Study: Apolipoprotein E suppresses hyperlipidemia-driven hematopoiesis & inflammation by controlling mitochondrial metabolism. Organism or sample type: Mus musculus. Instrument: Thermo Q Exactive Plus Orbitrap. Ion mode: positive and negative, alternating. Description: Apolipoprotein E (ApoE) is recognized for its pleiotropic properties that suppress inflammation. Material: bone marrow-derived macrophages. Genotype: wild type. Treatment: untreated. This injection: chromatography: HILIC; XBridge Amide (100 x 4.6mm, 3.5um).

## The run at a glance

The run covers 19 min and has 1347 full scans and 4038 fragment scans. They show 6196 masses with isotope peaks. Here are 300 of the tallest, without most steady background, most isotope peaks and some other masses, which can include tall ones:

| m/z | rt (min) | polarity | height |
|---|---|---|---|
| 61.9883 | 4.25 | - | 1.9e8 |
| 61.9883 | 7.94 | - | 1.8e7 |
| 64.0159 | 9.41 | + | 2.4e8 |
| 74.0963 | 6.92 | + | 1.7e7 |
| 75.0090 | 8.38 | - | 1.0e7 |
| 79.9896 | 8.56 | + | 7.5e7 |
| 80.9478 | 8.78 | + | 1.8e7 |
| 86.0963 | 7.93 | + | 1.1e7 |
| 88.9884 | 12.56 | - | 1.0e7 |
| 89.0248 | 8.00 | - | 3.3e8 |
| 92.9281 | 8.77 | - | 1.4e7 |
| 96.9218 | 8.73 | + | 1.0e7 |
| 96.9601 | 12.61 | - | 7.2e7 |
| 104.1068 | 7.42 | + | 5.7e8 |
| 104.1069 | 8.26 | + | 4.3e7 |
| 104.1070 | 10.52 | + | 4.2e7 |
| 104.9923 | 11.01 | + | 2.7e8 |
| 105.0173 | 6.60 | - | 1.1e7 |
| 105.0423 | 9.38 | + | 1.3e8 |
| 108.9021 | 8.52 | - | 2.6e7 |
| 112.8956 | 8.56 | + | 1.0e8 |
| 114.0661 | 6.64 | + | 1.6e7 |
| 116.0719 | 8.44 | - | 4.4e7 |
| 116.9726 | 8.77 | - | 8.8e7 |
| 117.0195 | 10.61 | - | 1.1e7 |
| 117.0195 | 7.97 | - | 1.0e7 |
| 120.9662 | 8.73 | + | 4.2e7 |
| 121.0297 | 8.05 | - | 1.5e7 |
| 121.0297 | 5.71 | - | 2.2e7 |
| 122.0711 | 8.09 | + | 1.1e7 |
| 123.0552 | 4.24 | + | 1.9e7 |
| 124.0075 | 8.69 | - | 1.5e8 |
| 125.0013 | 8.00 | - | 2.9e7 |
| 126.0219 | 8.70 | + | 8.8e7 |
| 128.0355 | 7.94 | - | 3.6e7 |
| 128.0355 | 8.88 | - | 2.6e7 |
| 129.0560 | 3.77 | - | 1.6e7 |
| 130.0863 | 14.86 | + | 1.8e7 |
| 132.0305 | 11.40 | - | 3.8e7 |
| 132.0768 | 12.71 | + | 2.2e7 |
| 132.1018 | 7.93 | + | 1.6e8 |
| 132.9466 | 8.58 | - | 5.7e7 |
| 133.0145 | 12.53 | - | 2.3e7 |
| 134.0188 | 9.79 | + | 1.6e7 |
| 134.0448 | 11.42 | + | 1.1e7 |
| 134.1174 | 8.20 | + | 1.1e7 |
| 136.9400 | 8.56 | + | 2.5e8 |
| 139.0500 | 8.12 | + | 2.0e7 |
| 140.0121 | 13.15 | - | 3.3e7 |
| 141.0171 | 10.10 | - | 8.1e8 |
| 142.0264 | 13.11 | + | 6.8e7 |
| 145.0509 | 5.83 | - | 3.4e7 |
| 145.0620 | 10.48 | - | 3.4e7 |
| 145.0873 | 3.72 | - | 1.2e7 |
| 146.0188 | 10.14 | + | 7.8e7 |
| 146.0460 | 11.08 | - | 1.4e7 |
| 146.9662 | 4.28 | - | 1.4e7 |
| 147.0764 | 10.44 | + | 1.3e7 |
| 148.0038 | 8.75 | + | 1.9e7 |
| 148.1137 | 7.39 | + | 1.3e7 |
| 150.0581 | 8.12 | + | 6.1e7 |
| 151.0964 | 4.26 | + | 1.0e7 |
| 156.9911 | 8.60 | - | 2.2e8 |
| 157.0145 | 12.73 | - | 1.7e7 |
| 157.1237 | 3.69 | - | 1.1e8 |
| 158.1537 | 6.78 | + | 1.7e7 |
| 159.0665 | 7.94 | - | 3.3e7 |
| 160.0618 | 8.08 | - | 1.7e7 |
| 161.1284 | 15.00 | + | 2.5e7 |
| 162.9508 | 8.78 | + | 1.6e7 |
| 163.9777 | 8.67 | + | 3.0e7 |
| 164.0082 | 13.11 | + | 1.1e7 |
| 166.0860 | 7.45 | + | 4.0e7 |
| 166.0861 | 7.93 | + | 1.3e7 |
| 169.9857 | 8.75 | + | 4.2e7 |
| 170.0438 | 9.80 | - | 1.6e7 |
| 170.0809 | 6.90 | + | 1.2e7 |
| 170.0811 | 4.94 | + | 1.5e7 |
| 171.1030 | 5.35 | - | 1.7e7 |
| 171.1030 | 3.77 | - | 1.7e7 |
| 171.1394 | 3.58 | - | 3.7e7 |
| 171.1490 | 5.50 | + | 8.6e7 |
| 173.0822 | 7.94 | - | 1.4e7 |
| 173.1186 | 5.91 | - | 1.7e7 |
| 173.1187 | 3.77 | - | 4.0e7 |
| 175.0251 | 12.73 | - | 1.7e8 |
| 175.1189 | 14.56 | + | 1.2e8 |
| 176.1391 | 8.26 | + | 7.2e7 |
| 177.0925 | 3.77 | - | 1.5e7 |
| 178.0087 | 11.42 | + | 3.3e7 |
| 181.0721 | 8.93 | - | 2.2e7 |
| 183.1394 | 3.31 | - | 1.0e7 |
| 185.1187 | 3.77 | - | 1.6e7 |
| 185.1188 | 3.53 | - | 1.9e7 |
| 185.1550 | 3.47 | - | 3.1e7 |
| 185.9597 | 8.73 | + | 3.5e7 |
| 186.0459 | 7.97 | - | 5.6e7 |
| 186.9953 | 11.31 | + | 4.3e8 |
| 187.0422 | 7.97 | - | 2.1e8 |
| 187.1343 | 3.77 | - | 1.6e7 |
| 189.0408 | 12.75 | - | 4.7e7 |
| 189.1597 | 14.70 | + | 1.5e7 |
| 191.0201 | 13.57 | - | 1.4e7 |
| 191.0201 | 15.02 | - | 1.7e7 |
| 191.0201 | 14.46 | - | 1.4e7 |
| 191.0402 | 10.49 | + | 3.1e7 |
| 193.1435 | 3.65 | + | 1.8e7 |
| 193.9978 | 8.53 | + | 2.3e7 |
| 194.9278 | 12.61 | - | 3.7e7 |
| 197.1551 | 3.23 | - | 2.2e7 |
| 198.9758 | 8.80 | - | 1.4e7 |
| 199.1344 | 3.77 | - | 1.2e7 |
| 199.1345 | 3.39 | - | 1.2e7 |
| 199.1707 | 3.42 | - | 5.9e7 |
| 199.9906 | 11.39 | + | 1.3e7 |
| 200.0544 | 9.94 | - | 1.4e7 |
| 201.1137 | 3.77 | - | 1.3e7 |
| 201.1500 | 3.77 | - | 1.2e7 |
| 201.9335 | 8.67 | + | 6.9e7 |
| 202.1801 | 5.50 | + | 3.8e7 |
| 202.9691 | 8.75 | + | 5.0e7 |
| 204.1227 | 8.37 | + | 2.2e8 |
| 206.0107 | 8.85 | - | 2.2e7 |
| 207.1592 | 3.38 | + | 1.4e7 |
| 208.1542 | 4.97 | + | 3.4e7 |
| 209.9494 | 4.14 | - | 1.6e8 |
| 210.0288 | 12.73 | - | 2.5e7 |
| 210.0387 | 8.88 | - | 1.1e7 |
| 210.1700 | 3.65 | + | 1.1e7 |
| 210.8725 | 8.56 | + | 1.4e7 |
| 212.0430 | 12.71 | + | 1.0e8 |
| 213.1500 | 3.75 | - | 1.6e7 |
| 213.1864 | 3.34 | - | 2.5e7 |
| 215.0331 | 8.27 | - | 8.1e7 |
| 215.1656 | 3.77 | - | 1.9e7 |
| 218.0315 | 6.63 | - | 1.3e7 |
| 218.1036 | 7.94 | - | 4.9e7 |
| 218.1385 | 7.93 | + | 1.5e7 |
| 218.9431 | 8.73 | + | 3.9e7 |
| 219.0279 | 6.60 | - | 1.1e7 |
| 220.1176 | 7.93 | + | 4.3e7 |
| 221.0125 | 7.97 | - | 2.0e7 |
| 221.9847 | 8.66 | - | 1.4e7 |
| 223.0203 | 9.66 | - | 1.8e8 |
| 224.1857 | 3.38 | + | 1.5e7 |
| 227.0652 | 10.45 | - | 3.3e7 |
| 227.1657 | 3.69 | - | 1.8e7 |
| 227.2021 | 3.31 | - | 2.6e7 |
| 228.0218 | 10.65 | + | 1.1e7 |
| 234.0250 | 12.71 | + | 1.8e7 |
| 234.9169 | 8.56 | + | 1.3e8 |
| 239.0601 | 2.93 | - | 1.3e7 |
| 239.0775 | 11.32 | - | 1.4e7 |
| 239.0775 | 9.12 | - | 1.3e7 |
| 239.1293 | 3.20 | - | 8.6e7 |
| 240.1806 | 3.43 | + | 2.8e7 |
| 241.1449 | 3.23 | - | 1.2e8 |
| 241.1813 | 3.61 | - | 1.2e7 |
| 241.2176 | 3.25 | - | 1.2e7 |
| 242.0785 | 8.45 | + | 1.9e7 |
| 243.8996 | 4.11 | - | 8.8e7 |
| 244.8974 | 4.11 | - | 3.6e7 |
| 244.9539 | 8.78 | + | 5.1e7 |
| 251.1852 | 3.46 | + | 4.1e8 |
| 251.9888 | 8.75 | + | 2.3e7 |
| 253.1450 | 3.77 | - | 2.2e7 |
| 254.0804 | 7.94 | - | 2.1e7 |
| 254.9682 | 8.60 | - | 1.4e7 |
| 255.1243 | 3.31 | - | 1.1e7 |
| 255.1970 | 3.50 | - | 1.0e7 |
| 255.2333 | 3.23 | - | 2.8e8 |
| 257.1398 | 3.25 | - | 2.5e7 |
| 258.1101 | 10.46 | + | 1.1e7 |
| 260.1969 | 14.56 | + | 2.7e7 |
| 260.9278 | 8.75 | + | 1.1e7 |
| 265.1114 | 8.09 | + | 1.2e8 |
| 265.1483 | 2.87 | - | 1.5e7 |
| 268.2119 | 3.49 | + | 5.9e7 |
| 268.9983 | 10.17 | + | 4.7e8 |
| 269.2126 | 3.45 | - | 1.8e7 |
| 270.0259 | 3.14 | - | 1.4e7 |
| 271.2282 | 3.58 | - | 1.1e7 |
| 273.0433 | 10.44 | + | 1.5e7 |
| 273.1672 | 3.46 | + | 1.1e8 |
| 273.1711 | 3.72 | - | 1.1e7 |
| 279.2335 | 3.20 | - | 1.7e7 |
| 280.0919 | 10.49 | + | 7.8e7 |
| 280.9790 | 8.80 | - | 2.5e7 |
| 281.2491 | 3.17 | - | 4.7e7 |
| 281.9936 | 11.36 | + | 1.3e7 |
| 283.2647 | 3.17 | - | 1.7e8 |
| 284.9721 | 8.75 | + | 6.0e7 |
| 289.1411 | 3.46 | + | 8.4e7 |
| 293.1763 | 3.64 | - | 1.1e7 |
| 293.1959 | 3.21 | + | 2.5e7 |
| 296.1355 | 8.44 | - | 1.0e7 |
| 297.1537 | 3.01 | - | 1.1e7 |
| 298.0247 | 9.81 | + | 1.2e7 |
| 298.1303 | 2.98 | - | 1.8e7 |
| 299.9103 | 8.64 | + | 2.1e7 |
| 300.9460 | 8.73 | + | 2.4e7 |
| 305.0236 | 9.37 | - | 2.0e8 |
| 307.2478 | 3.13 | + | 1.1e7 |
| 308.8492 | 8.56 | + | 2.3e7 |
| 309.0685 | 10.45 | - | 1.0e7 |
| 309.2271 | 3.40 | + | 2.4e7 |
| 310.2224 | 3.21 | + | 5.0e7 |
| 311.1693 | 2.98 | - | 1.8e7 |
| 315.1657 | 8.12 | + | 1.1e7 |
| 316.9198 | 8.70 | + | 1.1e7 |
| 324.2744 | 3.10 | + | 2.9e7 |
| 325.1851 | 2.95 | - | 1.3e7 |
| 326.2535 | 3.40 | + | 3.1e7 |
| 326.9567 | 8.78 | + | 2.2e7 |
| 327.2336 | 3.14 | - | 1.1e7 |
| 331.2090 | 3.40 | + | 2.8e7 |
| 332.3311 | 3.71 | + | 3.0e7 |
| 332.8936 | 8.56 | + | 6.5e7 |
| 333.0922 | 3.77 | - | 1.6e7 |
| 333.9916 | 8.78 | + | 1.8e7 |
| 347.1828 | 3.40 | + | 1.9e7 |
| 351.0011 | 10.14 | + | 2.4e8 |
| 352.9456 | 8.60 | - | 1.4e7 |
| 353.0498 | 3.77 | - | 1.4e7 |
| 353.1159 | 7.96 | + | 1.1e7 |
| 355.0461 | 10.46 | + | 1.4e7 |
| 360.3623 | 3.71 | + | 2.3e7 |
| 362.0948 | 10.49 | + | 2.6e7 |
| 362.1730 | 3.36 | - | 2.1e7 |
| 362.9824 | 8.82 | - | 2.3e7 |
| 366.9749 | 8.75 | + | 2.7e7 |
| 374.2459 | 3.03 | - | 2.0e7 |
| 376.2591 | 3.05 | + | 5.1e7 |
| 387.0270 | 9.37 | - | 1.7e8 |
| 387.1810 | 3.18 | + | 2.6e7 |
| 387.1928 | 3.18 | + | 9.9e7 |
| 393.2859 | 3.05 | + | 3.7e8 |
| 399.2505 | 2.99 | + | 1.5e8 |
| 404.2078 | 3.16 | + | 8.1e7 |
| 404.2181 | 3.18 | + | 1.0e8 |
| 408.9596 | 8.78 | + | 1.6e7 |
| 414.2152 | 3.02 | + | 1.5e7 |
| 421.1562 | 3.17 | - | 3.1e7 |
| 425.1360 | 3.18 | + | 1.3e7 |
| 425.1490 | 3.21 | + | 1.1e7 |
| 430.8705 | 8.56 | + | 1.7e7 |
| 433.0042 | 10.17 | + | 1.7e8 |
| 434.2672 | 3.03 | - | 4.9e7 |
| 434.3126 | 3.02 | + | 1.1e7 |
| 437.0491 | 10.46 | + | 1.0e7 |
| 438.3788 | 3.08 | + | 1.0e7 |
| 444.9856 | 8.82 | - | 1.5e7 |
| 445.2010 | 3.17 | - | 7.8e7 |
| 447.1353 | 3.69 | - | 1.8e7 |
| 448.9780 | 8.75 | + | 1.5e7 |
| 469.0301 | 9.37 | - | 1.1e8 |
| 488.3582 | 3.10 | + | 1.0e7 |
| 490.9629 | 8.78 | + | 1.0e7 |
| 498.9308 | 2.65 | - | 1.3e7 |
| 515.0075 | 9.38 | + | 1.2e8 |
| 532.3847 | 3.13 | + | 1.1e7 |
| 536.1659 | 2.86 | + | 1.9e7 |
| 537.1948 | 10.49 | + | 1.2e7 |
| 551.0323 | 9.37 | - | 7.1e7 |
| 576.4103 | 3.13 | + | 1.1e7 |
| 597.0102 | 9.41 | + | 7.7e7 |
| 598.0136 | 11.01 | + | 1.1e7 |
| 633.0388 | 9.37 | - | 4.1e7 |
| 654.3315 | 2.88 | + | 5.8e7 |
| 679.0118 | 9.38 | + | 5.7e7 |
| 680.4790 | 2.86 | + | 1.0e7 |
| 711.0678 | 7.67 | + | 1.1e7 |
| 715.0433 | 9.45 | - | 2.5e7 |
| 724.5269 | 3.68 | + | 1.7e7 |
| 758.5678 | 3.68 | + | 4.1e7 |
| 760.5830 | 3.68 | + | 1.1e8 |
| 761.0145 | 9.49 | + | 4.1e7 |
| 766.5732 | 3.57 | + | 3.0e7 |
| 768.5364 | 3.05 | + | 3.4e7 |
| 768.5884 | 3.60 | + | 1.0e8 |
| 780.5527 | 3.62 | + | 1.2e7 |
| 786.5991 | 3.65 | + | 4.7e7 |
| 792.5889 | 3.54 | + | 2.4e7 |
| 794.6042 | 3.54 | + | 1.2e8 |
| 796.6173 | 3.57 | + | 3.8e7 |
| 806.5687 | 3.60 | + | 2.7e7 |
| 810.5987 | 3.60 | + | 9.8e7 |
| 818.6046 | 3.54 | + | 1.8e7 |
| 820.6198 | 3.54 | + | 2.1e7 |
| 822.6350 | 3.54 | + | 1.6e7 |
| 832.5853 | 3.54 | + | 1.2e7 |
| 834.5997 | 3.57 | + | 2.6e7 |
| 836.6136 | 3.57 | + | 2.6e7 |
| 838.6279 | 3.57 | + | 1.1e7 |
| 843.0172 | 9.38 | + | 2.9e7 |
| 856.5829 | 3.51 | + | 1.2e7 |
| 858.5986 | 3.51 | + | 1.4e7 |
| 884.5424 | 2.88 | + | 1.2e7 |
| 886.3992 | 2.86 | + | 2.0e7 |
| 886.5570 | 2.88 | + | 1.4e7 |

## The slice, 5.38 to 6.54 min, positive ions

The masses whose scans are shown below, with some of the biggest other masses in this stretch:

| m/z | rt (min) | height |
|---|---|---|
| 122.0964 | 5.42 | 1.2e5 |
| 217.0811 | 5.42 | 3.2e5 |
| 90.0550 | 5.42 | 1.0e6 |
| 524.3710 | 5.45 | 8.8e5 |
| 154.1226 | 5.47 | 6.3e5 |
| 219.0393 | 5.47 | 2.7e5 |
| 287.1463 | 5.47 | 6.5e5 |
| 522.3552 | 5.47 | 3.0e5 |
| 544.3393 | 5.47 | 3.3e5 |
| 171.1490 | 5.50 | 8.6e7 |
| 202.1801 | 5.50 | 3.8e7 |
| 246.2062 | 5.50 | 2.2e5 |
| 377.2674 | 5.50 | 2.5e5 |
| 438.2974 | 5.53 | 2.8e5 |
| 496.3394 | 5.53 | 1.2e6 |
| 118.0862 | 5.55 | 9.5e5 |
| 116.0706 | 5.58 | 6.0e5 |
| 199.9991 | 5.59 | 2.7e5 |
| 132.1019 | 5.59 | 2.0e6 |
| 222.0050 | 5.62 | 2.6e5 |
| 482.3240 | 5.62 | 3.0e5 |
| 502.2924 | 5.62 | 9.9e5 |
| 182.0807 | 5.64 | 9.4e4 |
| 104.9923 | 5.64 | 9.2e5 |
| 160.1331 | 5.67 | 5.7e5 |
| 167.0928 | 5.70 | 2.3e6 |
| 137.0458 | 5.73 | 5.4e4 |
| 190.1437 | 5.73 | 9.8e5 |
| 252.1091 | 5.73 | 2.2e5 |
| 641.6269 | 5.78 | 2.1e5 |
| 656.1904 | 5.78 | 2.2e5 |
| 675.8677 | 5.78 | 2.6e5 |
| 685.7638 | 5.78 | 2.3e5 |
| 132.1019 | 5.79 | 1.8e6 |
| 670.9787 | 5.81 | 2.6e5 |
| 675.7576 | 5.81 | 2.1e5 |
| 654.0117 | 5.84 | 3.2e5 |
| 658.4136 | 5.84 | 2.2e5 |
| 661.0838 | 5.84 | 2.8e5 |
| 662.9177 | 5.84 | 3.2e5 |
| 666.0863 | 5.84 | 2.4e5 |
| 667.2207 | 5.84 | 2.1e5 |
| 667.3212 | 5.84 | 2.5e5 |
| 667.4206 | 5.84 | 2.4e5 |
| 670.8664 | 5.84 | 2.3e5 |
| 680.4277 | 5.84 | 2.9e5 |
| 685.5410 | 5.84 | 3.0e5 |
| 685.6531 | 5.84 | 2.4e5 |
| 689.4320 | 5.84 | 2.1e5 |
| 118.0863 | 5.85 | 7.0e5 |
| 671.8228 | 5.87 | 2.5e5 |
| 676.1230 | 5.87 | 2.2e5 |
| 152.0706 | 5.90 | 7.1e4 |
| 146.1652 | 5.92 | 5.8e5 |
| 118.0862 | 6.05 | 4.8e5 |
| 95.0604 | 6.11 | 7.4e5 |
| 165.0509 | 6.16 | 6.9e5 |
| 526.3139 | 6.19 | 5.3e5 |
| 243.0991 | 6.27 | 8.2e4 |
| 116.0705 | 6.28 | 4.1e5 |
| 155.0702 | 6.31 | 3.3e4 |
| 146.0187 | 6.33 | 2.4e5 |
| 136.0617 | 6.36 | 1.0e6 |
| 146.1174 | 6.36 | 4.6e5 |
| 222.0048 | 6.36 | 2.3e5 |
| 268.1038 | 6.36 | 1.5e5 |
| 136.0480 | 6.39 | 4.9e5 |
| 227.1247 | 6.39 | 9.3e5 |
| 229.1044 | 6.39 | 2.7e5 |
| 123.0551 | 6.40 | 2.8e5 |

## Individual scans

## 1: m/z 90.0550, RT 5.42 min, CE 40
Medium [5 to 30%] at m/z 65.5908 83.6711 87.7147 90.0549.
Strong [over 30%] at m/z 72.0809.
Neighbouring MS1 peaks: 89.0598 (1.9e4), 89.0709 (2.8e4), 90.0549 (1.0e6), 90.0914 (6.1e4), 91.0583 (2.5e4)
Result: The ion is C3H8NO2+. This scan alone may not settle the call. Much of the strong signal is not assigned to this ion.

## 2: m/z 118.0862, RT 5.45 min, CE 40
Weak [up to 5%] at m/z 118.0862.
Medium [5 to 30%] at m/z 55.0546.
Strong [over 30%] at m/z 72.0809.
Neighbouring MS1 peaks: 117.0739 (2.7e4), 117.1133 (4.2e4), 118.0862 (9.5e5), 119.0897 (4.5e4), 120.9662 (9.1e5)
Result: Assigned ions: 72.0809 C4H10N+, 55.0546 C4H7+. The ion is C5H12NO2+. Likely class: Carboxylic acids and derivatives.

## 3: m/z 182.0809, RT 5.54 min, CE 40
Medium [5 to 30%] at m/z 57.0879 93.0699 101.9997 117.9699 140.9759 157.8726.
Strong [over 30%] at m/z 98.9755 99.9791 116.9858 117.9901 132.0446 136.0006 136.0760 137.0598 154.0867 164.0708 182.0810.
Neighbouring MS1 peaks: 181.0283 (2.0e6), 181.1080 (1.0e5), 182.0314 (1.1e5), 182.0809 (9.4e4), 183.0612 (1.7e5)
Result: Ion formula probably C9H12NO3+. This scan alone may not settle the call. The spectrum may be mixed.

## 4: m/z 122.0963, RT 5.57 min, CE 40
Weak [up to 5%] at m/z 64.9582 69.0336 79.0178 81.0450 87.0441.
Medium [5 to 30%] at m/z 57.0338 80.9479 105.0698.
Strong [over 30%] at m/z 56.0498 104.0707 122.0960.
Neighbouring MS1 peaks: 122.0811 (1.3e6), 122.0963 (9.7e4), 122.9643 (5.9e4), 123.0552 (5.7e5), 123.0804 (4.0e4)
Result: The ion is C8H12N+. The spectrum may be mixed.

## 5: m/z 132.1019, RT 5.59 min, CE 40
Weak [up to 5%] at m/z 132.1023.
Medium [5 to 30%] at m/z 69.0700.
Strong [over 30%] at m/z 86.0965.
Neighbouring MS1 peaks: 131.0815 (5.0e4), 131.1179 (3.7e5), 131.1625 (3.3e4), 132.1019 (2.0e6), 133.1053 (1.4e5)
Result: Peaks explained: 86.0965 C5H12N+, 69.0700 C5H9+. The ion is C6H14NO2+. Likely class: Carboxylic acids and derivatives.
Candidates for C6H13NO2 [M+H]+, with the chance of each:
  Leucine, CC(C)CC(N)C(=O)O, p=14%
  Isoleucine, CCC(C)C(N)C(=O)O, p=9%
  Norleucine, CCCCC(N)C(=O)O, p=4%
  other, p=73%

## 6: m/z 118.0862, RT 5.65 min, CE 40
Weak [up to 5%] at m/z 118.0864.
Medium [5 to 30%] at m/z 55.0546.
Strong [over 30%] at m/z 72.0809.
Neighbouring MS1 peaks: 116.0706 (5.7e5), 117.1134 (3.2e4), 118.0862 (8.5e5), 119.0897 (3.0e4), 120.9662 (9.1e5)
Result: The ion is C5H12NO2+. Likely class: Carboxylic acids and derivatives.

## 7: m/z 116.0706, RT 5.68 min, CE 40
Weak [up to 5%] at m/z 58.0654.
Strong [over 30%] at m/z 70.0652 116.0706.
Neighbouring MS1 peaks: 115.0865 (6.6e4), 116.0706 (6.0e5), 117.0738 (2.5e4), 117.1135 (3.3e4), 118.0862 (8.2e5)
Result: [M+H]+ of C5H9NO2; probably Proline, O=C(O)C1CCCN1 or a near isomer. Likely class: Carboxylic acids and derivatives.
Candidates for C5H9NO2 [M+H]+, with the chance of each:
  Proline, O=C(O)C1CCCN1, p=49%
  other, p=51%

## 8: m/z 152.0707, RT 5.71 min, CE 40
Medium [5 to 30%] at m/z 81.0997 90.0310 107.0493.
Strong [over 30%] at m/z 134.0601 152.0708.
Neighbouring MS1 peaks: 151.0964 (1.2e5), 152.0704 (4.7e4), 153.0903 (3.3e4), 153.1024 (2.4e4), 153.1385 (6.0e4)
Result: Ion C8H10NO2+, likely [M+H]+ of C8H9NO2; structure open.
Candidates for C8H9NO2 [M+H]+, with the chance of each:
  N-Methylanthranilic Acid, CNc1ccccc1C(=O)O, p=27%
  2-Amino-3-methylbenzoic acid, Cc1cccc(C(=O)O)c1N, p=4%
  other, p=69%

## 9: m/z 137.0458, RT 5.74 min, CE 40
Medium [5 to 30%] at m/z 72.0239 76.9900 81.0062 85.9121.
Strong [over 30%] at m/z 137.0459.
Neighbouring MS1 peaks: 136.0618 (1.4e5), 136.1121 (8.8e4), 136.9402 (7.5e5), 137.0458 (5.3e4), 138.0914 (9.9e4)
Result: Ion formula probably C5H5N4O+. The spectrum may be mixed.

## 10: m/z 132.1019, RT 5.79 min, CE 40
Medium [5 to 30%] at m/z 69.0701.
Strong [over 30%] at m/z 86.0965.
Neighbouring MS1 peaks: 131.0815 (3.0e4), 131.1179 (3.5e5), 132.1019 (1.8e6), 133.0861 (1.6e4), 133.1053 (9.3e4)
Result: Peaks explained: 86.0965 C5H12N+, 69.0701 C5H9+. [M+H]+ of C6H13NO2; a weak lead is Isoleucine, CCC(C)C(N)C(=O)O or something close to it. Likely class: Carboxylic acids and derivatives.
Candidates for C6H13NO2 [M+H]+, with the chance of each:
  Isoleucine, CCC(C)C(N)C(=O)O, p=32%
  Leucine, CC(C)CC(N)C(=O)O, p=9%
  Norleucine, CCCCC(N)C(=O)O, p=3%
  other, p=56%

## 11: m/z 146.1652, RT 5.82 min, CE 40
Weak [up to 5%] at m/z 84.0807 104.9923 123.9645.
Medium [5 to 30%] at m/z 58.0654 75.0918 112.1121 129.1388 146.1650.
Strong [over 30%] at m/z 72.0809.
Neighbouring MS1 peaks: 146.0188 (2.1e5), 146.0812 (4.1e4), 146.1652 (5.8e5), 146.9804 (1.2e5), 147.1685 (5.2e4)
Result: Level 2: spermidine | C7H19N3 | [M+H]+ | NCCCCNCCCN No standard was run, so an isomer is possible. Compound class: Organic nitrogen compounds > Organonitrogen compounds.

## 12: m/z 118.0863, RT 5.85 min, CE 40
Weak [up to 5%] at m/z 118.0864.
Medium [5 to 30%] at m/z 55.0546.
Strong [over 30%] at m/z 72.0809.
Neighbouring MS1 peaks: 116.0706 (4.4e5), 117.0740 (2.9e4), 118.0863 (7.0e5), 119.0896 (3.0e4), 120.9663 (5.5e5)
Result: The ion is C5H12NO2+. Likely class: Carboxylic acids and derivatives.

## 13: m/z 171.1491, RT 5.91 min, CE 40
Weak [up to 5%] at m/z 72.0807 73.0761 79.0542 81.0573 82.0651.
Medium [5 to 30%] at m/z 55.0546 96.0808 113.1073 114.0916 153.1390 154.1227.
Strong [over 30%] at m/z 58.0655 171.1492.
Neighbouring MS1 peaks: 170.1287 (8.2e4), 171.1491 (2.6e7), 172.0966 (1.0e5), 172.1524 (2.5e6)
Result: Ion C9H19N2O+, likely [M+H]+ of C9H18N2O; structure open.
Candidates for C9H18N2O [M+H]+, with the chance of each:
  CC1(C)CC(=NO)CC(C)(C)N1, p=38%
  other, p=62%

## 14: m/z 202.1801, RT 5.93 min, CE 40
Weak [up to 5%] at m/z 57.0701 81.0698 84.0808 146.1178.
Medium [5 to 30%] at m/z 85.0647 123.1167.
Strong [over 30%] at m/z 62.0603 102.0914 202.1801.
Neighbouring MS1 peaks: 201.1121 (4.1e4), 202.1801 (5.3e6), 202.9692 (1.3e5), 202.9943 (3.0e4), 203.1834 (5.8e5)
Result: Fragments: 102.0914 C5H12NO+, 85.0647 C5H9O+, 62.0603 C2H8NO+. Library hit: 4-Hydroxy-1-(2-hydroxyethyl)-2,2,6,6-tetramethylpiperidine; C11H23NO2; [M+H]+; CC1(C)CC(O)CC(C)(C)N1CCO.

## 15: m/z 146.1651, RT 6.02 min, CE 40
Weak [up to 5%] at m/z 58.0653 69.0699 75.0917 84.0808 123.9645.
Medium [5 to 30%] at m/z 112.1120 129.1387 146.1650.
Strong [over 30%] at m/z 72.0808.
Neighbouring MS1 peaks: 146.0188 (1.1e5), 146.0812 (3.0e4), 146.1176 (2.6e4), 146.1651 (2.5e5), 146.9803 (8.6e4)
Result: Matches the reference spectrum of spermidine. Formula C7H19N3, ion [M+H]+, structure NCCCCNCCCN. Class: Organic nitrogen compounds > Organonitrogen compounds.

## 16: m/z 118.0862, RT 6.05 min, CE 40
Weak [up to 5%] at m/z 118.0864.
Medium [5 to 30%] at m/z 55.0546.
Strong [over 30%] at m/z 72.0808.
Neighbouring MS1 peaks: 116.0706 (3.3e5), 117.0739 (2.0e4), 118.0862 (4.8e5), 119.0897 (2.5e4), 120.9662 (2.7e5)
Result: The ion is C5H12NO2+. Likely class: Carboxylic acids and derivatives.

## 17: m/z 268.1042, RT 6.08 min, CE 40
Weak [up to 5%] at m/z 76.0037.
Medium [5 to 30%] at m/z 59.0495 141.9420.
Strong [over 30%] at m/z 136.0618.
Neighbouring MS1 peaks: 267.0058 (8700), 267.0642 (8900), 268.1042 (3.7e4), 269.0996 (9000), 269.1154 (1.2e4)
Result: The ion is C10H14N5O4+.
Candidates for C10H13N5O4 [M+H]+, with the chance of each:
  Adenosine, Nc1ncnc2c1ncn2C1OC(CO)C(O)C1O, p=27%
  2-(hydroxymethyl)-5-(2-imino-1H-purin-9-yl)oxolane-3,4-diol, N=c1nc2c(c[nH]1)ncn2C1OC(CO)C(O)C1O, p=4%
  other, p=69%

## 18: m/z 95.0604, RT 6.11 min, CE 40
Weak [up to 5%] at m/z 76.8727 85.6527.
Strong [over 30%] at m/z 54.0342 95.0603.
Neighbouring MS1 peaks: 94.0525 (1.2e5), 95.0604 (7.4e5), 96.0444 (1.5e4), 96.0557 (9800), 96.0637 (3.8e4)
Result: The ion is C5H7N2+. This scan alone may not settle the call.

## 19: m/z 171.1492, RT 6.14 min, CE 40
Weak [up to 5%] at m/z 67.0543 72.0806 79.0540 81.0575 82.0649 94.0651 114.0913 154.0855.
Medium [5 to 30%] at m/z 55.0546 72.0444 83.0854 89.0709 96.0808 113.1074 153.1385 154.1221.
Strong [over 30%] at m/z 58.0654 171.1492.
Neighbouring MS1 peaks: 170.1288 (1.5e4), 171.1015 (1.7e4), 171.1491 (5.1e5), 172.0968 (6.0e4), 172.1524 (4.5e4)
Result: Ion C9H19N2O+, likely [M+H]+ of C9H18N2O; structure open.
Candidates for C9H18N2O [M+H]+, with the chance of each:
  CC1(C)CC(=NO)CC(C)(C)N1, p=10%
  other, p=90%

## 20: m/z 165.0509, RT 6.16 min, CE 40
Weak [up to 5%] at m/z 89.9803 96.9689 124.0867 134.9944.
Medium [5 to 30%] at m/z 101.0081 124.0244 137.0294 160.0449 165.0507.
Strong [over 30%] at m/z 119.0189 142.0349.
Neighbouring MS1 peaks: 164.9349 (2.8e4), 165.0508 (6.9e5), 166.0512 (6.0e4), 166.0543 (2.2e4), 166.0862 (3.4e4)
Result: Reads as magnesium adduct ion (MgC6H9N2O2+).

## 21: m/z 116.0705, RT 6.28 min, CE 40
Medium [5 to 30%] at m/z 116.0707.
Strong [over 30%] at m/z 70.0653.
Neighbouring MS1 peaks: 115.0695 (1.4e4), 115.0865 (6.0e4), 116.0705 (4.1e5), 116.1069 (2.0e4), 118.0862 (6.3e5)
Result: [M+H]+ of C5H9NO2; probably Proline, O=C(O)C1CCCN1 or a near isomer. Likely class: Carboxylic acids and derivatives.
Candidates for C5H9NO2 [M+H]+, with the chance of each:
  Proline, O=C(O)C1CCCN1, p=49%
  other, p=51%

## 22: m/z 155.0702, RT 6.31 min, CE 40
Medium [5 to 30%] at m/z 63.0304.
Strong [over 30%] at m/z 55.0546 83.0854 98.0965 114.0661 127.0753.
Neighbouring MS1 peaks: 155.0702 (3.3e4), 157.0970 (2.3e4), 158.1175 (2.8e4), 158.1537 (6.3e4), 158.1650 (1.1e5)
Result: Ion formula probably C8H11O3+. This spectrum alone may not be enough to confirm it.

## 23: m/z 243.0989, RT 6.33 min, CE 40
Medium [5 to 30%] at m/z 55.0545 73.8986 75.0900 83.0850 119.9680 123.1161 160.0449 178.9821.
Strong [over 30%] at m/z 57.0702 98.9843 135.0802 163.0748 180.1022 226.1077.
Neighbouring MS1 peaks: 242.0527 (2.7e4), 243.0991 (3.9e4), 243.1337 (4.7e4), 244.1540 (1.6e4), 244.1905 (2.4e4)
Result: Ion C8H20O6P+, likely [M+H]+ of C8H19O6P; structure open. Much of the strong signal is not assigned to this ion. The spectrum may be mixed.

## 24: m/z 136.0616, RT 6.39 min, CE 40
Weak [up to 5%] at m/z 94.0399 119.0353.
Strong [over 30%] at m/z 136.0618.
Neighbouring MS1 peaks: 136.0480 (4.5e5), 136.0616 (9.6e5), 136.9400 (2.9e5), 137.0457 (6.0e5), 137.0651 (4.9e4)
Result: The ion is C5H6N5+.

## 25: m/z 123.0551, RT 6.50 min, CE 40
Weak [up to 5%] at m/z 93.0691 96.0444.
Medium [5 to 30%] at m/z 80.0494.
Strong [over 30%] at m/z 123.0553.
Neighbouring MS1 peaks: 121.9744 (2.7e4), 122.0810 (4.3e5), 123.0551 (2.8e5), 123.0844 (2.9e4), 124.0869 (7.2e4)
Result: [M+H]+ of C6H6N2O; a weak lead is Nicotinamide, NC(=O)c1cccnc1 or something close to it.
Candidates for C6H6N2O [M+H]+, with the chance of each:
  Nicotinamide, NC(=O)c1cccnc1, p=50%
  Isonicotinamide, NC(=O)c1ccncc1, p=15%
  other, p=35%

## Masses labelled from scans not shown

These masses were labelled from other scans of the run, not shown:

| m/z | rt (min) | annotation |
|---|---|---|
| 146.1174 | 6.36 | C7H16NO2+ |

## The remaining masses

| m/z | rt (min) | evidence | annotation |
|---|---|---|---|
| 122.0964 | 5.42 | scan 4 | probably C8H12N+ (the spectrum may be mixed) |
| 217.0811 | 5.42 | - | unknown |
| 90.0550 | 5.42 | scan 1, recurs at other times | probably C3H8NO2+ (the spectrum may be mixed) (perhaps background, or a peak's tail) |
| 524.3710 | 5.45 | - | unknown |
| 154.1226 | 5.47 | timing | probably [M+H-NH3]+ of the molecule that gives 171.1490 (C9H18N2O) |
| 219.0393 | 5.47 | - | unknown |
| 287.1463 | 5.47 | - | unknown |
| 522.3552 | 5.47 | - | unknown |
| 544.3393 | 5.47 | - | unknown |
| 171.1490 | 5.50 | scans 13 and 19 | probably C9H18N2O [M+H]+ |
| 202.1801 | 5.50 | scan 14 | putatively 4-Hydroxy-1-(2-hydroxyethyl)-2,2,6,6-tetramethylpiperidine, C11H23NO2 [M+H]+, usually a lab contaminant |
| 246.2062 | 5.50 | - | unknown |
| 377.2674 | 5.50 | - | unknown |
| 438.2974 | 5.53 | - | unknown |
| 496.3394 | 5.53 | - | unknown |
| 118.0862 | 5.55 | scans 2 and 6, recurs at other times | C5H12NO2+ (perhaps background, or a peak's tail) |
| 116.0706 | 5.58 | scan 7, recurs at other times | likely Proline or an isomer, C5H9NO2 [M+H]+ (perhaps background, or a peak's tail) |
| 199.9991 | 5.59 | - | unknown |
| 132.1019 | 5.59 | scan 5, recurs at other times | C6H14NO2+ (perhaps background, or a peak's tail) |
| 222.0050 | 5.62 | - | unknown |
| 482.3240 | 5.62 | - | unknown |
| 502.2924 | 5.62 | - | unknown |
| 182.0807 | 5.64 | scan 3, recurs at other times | tentatively C9H12NO3+ (the spectrum may be mixed) (perhaps background, or a peak's tail) |
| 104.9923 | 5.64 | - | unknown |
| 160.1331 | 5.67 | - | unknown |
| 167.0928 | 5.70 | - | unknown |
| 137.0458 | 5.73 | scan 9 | tentatively C5H5N4O+ (the spectrum may be mixed) |
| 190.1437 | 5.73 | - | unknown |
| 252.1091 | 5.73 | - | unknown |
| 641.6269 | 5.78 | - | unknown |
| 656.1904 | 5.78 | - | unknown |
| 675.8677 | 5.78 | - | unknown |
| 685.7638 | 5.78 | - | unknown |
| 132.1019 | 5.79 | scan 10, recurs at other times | tentatively Isoleucine or an isomer, C6H13NO2 [M+H]+ (perhaps background, or a peak's tail) |
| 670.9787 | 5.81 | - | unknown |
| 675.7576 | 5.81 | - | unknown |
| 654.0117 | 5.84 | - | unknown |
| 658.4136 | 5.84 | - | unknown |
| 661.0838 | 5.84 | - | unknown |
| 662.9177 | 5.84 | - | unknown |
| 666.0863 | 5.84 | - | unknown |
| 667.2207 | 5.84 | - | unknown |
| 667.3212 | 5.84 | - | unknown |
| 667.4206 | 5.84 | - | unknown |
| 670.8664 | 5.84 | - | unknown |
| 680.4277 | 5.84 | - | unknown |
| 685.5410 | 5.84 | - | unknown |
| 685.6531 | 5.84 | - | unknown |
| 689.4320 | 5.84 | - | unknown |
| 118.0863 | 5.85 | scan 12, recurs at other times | C5H12NO2+ (perhaps background, or a peak's tail) |
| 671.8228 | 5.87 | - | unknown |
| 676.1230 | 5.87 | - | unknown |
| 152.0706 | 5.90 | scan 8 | probably C8H9NO2 [M+H]+ |
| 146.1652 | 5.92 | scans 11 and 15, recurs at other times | putatively spermidine, C7H19N3 [M+H]+ (perhaps background, or a peak's tail) |
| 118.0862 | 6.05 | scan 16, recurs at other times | C5H12NO2+ (perhaps background, or a peak's tail) |
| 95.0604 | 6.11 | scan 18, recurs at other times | probably C5H7N2+ (perhaps background, or a peak's tail) |
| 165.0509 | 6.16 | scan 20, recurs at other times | probably a magnesium adduct ion (perhaps background, or a peak's tail) |
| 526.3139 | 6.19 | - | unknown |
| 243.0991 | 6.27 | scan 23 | probably C8H19O6P [M+H]+ (the spectrum may be mixed) |
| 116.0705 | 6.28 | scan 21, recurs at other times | likely Proline or an isomer, C5H9NO2 [M+H]+ (perhaps background, or a peak's tail) |
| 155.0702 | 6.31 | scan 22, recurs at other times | tentatively C8H11O3+ (perhaps background, or a peak's tail) |
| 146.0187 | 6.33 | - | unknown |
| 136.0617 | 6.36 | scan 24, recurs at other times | C5H6N5+ (perhaps background, or a peak's tail) |
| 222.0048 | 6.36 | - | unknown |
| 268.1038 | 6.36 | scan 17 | C10H14N5O4+ |
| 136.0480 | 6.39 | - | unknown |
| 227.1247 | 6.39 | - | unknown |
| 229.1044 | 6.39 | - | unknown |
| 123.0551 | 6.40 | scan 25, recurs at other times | tentatively Nicotinamide or an isomer, C6H6N2O [M+H]+ (perhaps background, or a peak's tail) |

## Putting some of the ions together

- At 5.50 min, 2 masses probably come from one molecule, C9H18N2O: 171.1490 [M+H]+ and 154.1226 [M+H-NH3]+.